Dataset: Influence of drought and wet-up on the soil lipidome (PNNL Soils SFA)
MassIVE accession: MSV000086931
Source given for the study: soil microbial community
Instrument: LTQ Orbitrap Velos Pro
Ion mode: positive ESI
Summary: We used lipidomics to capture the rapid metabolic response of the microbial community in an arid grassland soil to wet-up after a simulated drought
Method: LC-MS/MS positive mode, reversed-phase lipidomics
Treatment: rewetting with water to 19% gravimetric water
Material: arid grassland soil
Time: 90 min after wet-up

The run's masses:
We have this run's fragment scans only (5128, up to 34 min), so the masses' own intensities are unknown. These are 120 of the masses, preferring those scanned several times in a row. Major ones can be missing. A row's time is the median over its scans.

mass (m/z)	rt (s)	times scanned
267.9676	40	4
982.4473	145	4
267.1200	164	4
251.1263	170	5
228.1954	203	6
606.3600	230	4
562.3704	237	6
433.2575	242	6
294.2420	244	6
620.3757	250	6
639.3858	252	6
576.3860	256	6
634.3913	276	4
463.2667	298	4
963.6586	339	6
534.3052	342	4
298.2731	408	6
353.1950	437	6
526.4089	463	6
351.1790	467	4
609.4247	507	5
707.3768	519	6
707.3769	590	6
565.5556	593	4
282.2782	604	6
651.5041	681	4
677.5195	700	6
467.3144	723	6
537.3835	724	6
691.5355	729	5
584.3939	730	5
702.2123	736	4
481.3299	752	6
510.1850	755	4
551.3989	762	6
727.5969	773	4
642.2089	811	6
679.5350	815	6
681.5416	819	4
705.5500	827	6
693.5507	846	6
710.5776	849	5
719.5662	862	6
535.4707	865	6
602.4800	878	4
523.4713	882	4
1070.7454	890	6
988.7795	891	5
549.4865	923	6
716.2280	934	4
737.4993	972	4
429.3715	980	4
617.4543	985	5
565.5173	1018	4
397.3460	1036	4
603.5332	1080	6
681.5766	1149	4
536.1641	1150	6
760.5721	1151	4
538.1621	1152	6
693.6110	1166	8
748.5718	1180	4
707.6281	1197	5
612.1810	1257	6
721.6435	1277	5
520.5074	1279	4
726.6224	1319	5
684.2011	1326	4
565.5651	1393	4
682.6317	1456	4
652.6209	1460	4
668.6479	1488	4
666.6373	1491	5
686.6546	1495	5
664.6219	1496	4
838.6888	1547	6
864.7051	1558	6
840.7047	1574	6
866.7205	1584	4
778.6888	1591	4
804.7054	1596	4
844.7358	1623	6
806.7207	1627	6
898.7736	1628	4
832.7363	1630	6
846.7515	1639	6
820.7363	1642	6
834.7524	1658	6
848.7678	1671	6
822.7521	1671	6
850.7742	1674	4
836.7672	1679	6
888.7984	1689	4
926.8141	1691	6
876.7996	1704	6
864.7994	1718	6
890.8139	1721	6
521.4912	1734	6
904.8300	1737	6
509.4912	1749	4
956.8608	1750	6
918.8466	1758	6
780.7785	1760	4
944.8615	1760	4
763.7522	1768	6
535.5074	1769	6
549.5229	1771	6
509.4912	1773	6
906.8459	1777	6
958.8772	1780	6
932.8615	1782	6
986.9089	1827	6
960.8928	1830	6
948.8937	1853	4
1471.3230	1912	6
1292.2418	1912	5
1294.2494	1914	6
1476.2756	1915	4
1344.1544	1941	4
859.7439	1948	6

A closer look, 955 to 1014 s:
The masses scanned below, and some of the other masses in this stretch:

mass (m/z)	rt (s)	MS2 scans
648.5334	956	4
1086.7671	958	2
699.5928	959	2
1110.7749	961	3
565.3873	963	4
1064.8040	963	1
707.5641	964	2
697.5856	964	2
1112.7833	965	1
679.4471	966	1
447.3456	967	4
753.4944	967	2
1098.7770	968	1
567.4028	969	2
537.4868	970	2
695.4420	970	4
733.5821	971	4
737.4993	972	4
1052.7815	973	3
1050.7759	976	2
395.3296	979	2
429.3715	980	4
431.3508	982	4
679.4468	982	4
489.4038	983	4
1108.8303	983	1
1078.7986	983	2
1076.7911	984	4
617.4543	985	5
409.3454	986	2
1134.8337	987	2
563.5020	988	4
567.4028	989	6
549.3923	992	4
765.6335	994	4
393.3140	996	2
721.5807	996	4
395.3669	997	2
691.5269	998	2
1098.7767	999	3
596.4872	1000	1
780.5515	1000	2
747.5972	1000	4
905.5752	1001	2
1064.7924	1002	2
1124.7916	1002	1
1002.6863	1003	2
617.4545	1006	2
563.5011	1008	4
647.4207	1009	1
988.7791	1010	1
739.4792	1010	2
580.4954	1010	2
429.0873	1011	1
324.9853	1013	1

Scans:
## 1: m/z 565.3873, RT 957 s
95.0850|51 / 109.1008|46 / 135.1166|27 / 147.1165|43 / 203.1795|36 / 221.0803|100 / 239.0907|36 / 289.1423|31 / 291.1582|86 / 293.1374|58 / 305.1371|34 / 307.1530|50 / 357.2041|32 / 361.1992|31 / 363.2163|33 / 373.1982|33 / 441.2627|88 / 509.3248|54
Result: Ion C36H53O5+, likely [M+H]+ of C36H52O5; structure open. (p = 0.88). Class: Prenol lipids.
Peaks: 95.0850 = C7H11+; 109.1008 = C8H13+; 135.1166 = C10H15+; 147.1165 = C11H15+; 203.1795 = C15H23+; 221.0803 = C12H13O4+; 239.0907 = C12H15O5+; 289.1423 = C17H21O4+; 291.1582 = C17H23O4+; 293.1374 = C16H21O5+; 305.1371 = C17H21O5+; 307.1530 = C17H23O5+; 357.2041 = C22H29O4+; 361.1992 = C21H29O5+; 363.2163 = C21H31O5+; 373.1982 = C22H29O5+ (loss of C14H24); 441.2627 = C27H37O5+ (loss of C9H16); 509.3248 = C32H45O5+ (loss of C4H8)
Structure candidates for C36H52O5 [M+H]+, most likely first: CCC(C)C(=O)C12C(=O)C3=C(OC(C)(C)C4OC34)C(CC=C(C)C)(CC(CC=C(C)C)C1(C)CCC=C(C)C)C2=O (in silico) (11%); C=C(C)C=CCC1(C)C(CC=C(C)C)CC2(CC=C(C)C)C(=O)C3=C(OC(C(C)(C)O)C3)C1(C(=O)C(C)CC)C2=O (in silico) (3%); other (86%)

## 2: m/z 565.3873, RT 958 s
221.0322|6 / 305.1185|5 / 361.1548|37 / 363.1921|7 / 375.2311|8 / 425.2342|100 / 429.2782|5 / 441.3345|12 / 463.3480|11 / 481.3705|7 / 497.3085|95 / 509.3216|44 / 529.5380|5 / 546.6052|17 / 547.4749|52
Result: Ion formula probably C36H53O5+. This scan alone may not settle the call.

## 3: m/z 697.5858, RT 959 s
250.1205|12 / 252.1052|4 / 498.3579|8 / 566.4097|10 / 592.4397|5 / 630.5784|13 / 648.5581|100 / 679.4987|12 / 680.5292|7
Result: Likely inorganic or metal-containing ion. This scan alone may not settle the call. (p = 0.76)

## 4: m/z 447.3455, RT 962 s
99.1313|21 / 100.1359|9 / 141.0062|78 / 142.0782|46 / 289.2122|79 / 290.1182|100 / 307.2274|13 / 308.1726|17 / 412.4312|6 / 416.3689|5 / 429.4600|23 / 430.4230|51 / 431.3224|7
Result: Ion formula probably C28H47O4+. Some main peaks are unassigned, so the spectrum may be mixed.

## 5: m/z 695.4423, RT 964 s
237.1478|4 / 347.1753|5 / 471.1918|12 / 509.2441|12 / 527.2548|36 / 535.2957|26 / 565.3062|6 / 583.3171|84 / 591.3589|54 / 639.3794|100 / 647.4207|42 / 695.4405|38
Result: Tentative formulas, best first: C42H64O6P+ 0.21. Mass differences fit C4H8 to 639.3794.

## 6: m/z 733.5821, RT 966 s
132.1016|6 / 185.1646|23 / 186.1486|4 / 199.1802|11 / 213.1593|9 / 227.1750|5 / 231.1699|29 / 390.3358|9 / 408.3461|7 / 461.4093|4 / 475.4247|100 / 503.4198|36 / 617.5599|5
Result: Tentative formulas, best first: C40H82N2O7P+ 0.53; C42H77N4O6+ 0.14. The first would be C40H81N2O7P as [M+H]+. If C40H82N2O7P+: assigned product ions: 503.4198 C29H60O4P+, 475.4247 C28H60O3P+, 461.4093 C27H58O3P+, 408.3461 C25H46NO3+, 390.3358 C25H44NO2+, 231.1699 C11H23N2O3+, 227.1750 C12H23N2O2+, 213.1593 C11H21N2O2+, 199.1802 C11H23N2O+, 186.1486 C10H20NO2+, 185.1646 C10H21N2O+, 132.1016 C6H14NO2+.

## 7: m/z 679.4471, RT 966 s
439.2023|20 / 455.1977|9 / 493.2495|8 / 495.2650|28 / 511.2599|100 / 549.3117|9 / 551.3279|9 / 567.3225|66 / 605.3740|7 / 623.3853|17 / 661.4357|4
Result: Ion formula probably C42H64O5P+. (p = 0.53).
Peaks: 439.2023 = C26H32O4P+; 455.1977 = C26H32O5P+; 493.2495 = C30H38O4P+ (loss of C12H26O); 495.2650 = C30H40O4P+ (loss of C12H24O); 511.2599 = C30H40O5P+ (loss of C12H24); 549.3117 = C34H46O4P+ (loss of C8H18O); 551.3279 = C34H48O4P+ (loss of C8H16O); 567.3225 = C34H48O5P+ (loss of C8H16); 605.3740 = C38H54O4P+ (loss of C4H10O); 623.3853 = C38H56O5P+ (loss of C4H8); 661.4357 = C42H62O4P+ (loss of H2O)
Structure candidates for C42H63O5P [M+H]+, most likely first: CC(C)(C)c1ccc(OP(=O)(Oc2ccc(C(C)(C)C)cc2C(C)(C)C)Oc2ccc(C(C)(C)CO)cc2C(C)(C)C)c(C(C)(C)C)c1 (in silico) (14%); other (86%)

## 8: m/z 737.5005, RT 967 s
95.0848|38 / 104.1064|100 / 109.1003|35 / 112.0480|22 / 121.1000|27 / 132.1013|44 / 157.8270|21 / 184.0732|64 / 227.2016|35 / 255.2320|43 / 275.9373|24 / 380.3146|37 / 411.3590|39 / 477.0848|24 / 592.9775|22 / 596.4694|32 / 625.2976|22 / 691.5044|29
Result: Small ions: 121.1000 C9H13+, 109.1003 C8H13+, 104.1064 C5H14NO+, 95.0848 C7H11+.

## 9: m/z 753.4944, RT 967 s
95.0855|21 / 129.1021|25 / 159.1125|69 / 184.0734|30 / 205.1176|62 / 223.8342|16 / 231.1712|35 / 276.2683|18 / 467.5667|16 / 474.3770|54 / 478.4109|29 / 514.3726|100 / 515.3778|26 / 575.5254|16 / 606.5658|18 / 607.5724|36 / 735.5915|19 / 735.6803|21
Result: Small ions: 159.1125 C7H15N2O2+, 129.1021 C6H13N2O+, 95.0855 C7H11+.

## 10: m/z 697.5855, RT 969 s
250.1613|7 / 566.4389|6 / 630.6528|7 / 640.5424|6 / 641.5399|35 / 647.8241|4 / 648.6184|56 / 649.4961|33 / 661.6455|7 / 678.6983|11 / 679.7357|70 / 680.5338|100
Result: Likely inorganic or metal-containing ion. (p = 0.65)

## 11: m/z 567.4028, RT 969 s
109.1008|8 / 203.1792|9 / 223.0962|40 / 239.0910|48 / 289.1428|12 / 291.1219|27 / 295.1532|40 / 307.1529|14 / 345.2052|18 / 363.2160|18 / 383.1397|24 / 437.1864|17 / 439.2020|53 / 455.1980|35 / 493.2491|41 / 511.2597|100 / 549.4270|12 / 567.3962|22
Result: Ion C36H55O5+, likely [M+H]+ of C36H54O5; structure open. Some main peaks are unassigned, so the spectrum may be mixed.

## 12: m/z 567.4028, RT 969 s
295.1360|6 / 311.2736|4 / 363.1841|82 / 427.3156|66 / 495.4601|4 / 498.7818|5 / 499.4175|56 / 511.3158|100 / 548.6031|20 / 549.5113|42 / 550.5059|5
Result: Ion formula probably C36H55O5+. This scan alone may not settle the call. Some main peaks are unassigned, so the spectrum may be mixed.

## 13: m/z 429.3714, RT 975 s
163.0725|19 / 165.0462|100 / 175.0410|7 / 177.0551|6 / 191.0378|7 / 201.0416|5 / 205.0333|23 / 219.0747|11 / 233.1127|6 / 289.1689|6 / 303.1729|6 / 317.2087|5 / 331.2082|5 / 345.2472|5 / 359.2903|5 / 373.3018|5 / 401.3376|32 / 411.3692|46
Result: Composition C29H49O2+; not identified further. This scan alone may not settle the call. Some main peaks are unassigned, so the spectrum may be mixed.

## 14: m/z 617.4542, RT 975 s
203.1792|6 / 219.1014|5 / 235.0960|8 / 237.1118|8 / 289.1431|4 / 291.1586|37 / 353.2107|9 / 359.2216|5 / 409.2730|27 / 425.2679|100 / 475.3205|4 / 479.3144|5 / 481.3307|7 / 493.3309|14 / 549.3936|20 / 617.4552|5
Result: Tentative formulas, best first: C41H61O4+ 0.87. The first would be C41H60O4 as [M+H]+. If C41H61O4+: peaks explained: 549.3936 C36H53O4+, 493.3309 C32H45O4+, 481.3307 C31H45O4+, 479.3144 C31H43O4+, 475.3205 C32H43O3+, 425.2679 C27H37O4+, 409.2730 C27H37O3+, 359.2216 C22H31O4+, 353.2107 C23H29O3+, 291.1586 C17H23O4+, 289.1431 C17H21O4+, 237.1118 C13H17O4+, 235.0960 C13H15O4+, 219.1014 C13H15O3+, 203.1792 C15H23+. Mass differences fit C5H8 to 549.3936.

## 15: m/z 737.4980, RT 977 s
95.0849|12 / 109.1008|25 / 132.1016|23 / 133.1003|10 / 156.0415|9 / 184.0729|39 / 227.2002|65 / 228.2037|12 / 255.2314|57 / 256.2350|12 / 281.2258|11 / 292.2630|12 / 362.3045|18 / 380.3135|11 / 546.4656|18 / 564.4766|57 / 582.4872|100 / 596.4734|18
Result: Small ions: 133.1003 C10H13+, 132.1016 C6H14NO2+, 109.1008 C8H13+, 95.0849 C7H11+.

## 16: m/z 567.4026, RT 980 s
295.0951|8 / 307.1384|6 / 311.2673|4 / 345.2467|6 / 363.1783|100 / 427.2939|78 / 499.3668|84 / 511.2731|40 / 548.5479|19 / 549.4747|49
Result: Ion formula probably C36H55O5+. This scan alone may not settle the call. Some main peaks are unassigned, so the spectrum may be mixed.

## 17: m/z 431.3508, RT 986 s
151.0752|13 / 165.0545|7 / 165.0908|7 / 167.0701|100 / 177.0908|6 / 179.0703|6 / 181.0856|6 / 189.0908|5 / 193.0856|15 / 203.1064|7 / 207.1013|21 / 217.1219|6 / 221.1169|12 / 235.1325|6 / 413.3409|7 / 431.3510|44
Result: Composition C28H47O3+; not identified further. (p = 0.99).
Peaks: 151.0752 = C9H11O2+; 165.0545 = C9H9O3+; 165.0908 = C10H13O2+; 167.0701 = C9H11O3+; 177.0908 = C11H13O2+; 179.0703 = C10H11O3+; 181.0856 = C10H13O3+; 189.0908 = C12H13O2+; 193.0856 = C11H13O3+; 203.1064 = C13H15O2+; 207.1013 = C12H15O3+; 217.1219 = C14H17O2+; 221.1169 = C13H17O3+; 235.1325 = C14H19O3+ (loss of C14H28); 413.3409 = C28H45O2+ (loss of H2O); 431.3510 = C28H47O3+ precursor

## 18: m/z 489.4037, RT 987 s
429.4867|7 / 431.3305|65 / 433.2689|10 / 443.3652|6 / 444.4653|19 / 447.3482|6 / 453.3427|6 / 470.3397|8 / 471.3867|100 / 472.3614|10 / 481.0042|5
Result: Ion formula probably C30H53N2O3+. This scan alone may not settle the call.

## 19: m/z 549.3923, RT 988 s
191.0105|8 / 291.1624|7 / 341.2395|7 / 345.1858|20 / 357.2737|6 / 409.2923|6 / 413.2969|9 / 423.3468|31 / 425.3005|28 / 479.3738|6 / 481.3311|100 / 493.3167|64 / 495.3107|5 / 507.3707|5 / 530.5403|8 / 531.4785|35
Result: Ion formula probably C36H53O4+.

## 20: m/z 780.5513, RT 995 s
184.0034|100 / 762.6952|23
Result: Ion formula probably C44H79NO8P+. This scan alone may not settle the call.

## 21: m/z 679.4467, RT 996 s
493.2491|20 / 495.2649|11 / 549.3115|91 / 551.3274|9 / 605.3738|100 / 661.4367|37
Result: Tentative formulas, best first: C44H59N2O4+ 0.56. The first would be C44H58N2O4 as [M+H]+. If C44H59N2O4+: fragments: 661.4367 C44H57N2O3+, 605.3738 C40H49N2O3+, 549.3115 C36H41N2O3+, 495.2649 C32H35N2O3+, 493.2491 C32H33N2O3+. Mass differences fit H2O to 661.4367.

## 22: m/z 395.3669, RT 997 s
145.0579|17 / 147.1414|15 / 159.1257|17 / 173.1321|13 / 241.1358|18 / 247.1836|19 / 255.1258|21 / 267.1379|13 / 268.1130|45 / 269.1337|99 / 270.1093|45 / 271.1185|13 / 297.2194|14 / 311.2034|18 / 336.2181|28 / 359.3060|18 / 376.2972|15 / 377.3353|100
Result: Ion formula probably C29H47+. This scan alone may not settle the call. Some main peaks are unassigned, so the spectrum may be mixed.

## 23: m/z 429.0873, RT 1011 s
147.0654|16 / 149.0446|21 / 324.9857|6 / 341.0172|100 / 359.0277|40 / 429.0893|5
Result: Likely siloxane background ion. (p = 0.95)

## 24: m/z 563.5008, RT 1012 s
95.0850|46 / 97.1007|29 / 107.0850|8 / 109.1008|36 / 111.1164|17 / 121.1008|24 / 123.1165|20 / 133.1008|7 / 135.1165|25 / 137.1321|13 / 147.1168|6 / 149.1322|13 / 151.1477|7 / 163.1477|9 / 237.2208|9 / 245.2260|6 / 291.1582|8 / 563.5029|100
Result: Ion formula probably C36H67O4+.
Peaks: 95.0850 = C7H11+; 97.1007 = C7H13+; 107.0850 = C8H11+; 109.1008 = C8H13+; 111.1164 = C8H15+; 121.1008 = C9H13+; 123.1165 = C9H15+; 133.1008 = C10H13+; 135.1165 = C10H15+; 137.1321 = C10H17+; 147.1168 = C11H15+; 149.1322 = C11H17+; 151.1477 = C11H19+; 163.1477 = C12H19+; 237.2208 = C16H29O+; 245.2260 = C18H29+; 563.5029 = C36H67O4+ precursor

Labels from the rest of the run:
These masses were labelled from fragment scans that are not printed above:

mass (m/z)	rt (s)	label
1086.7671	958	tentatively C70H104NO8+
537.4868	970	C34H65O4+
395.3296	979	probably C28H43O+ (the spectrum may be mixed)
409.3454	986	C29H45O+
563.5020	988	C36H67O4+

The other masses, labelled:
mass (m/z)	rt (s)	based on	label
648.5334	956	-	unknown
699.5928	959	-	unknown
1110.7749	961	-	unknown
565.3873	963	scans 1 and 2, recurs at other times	probably C36H52O5 [M+H]+ (perhaps background, or a peak's tail)
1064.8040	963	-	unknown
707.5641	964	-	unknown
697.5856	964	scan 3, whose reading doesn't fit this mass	unknown
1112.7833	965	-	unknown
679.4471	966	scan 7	tentatively C42H64O5P+
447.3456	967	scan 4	tentatively C28H47O4+ (the spectrum may be mixed)
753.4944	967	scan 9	unknown
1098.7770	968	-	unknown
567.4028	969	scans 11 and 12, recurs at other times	probably C36H54O5 [M+H]+ (the spectrum may be mixed) (perhaps background, or a peak's tail)
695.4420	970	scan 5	unknown
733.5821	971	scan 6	unknown
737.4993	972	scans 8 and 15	unknown
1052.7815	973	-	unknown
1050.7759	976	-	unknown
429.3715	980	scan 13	probably C29H49O2+ (the spectrum may be mixed)
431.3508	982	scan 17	C28H47O3+
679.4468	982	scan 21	unknown
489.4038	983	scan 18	tentatively C30H53N2O3+
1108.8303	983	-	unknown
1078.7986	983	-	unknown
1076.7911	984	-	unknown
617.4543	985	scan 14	unknown
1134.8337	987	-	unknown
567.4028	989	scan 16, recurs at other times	tentatively C36H55O5+ (the spectrum may be mixed) (perhaps background, or a peak's tail)
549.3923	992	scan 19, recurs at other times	tentatively C36H53O4+ (perhaps background, or a peak's tail)
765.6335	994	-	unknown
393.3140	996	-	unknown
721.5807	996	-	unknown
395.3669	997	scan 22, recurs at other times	tentatively C29H47+ (the spectrum may be mixed) (perhaps background, or a peak's tail)
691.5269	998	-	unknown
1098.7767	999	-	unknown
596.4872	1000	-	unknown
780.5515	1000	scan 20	tentatively C44H79NO8P+
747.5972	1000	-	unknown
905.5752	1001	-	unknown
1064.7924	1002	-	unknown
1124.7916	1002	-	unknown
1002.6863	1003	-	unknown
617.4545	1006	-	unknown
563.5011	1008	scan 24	tentatively C36H67O4+
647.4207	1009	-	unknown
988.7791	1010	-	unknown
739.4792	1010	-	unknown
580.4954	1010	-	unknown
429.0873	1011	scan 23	probably a siloxane background ion
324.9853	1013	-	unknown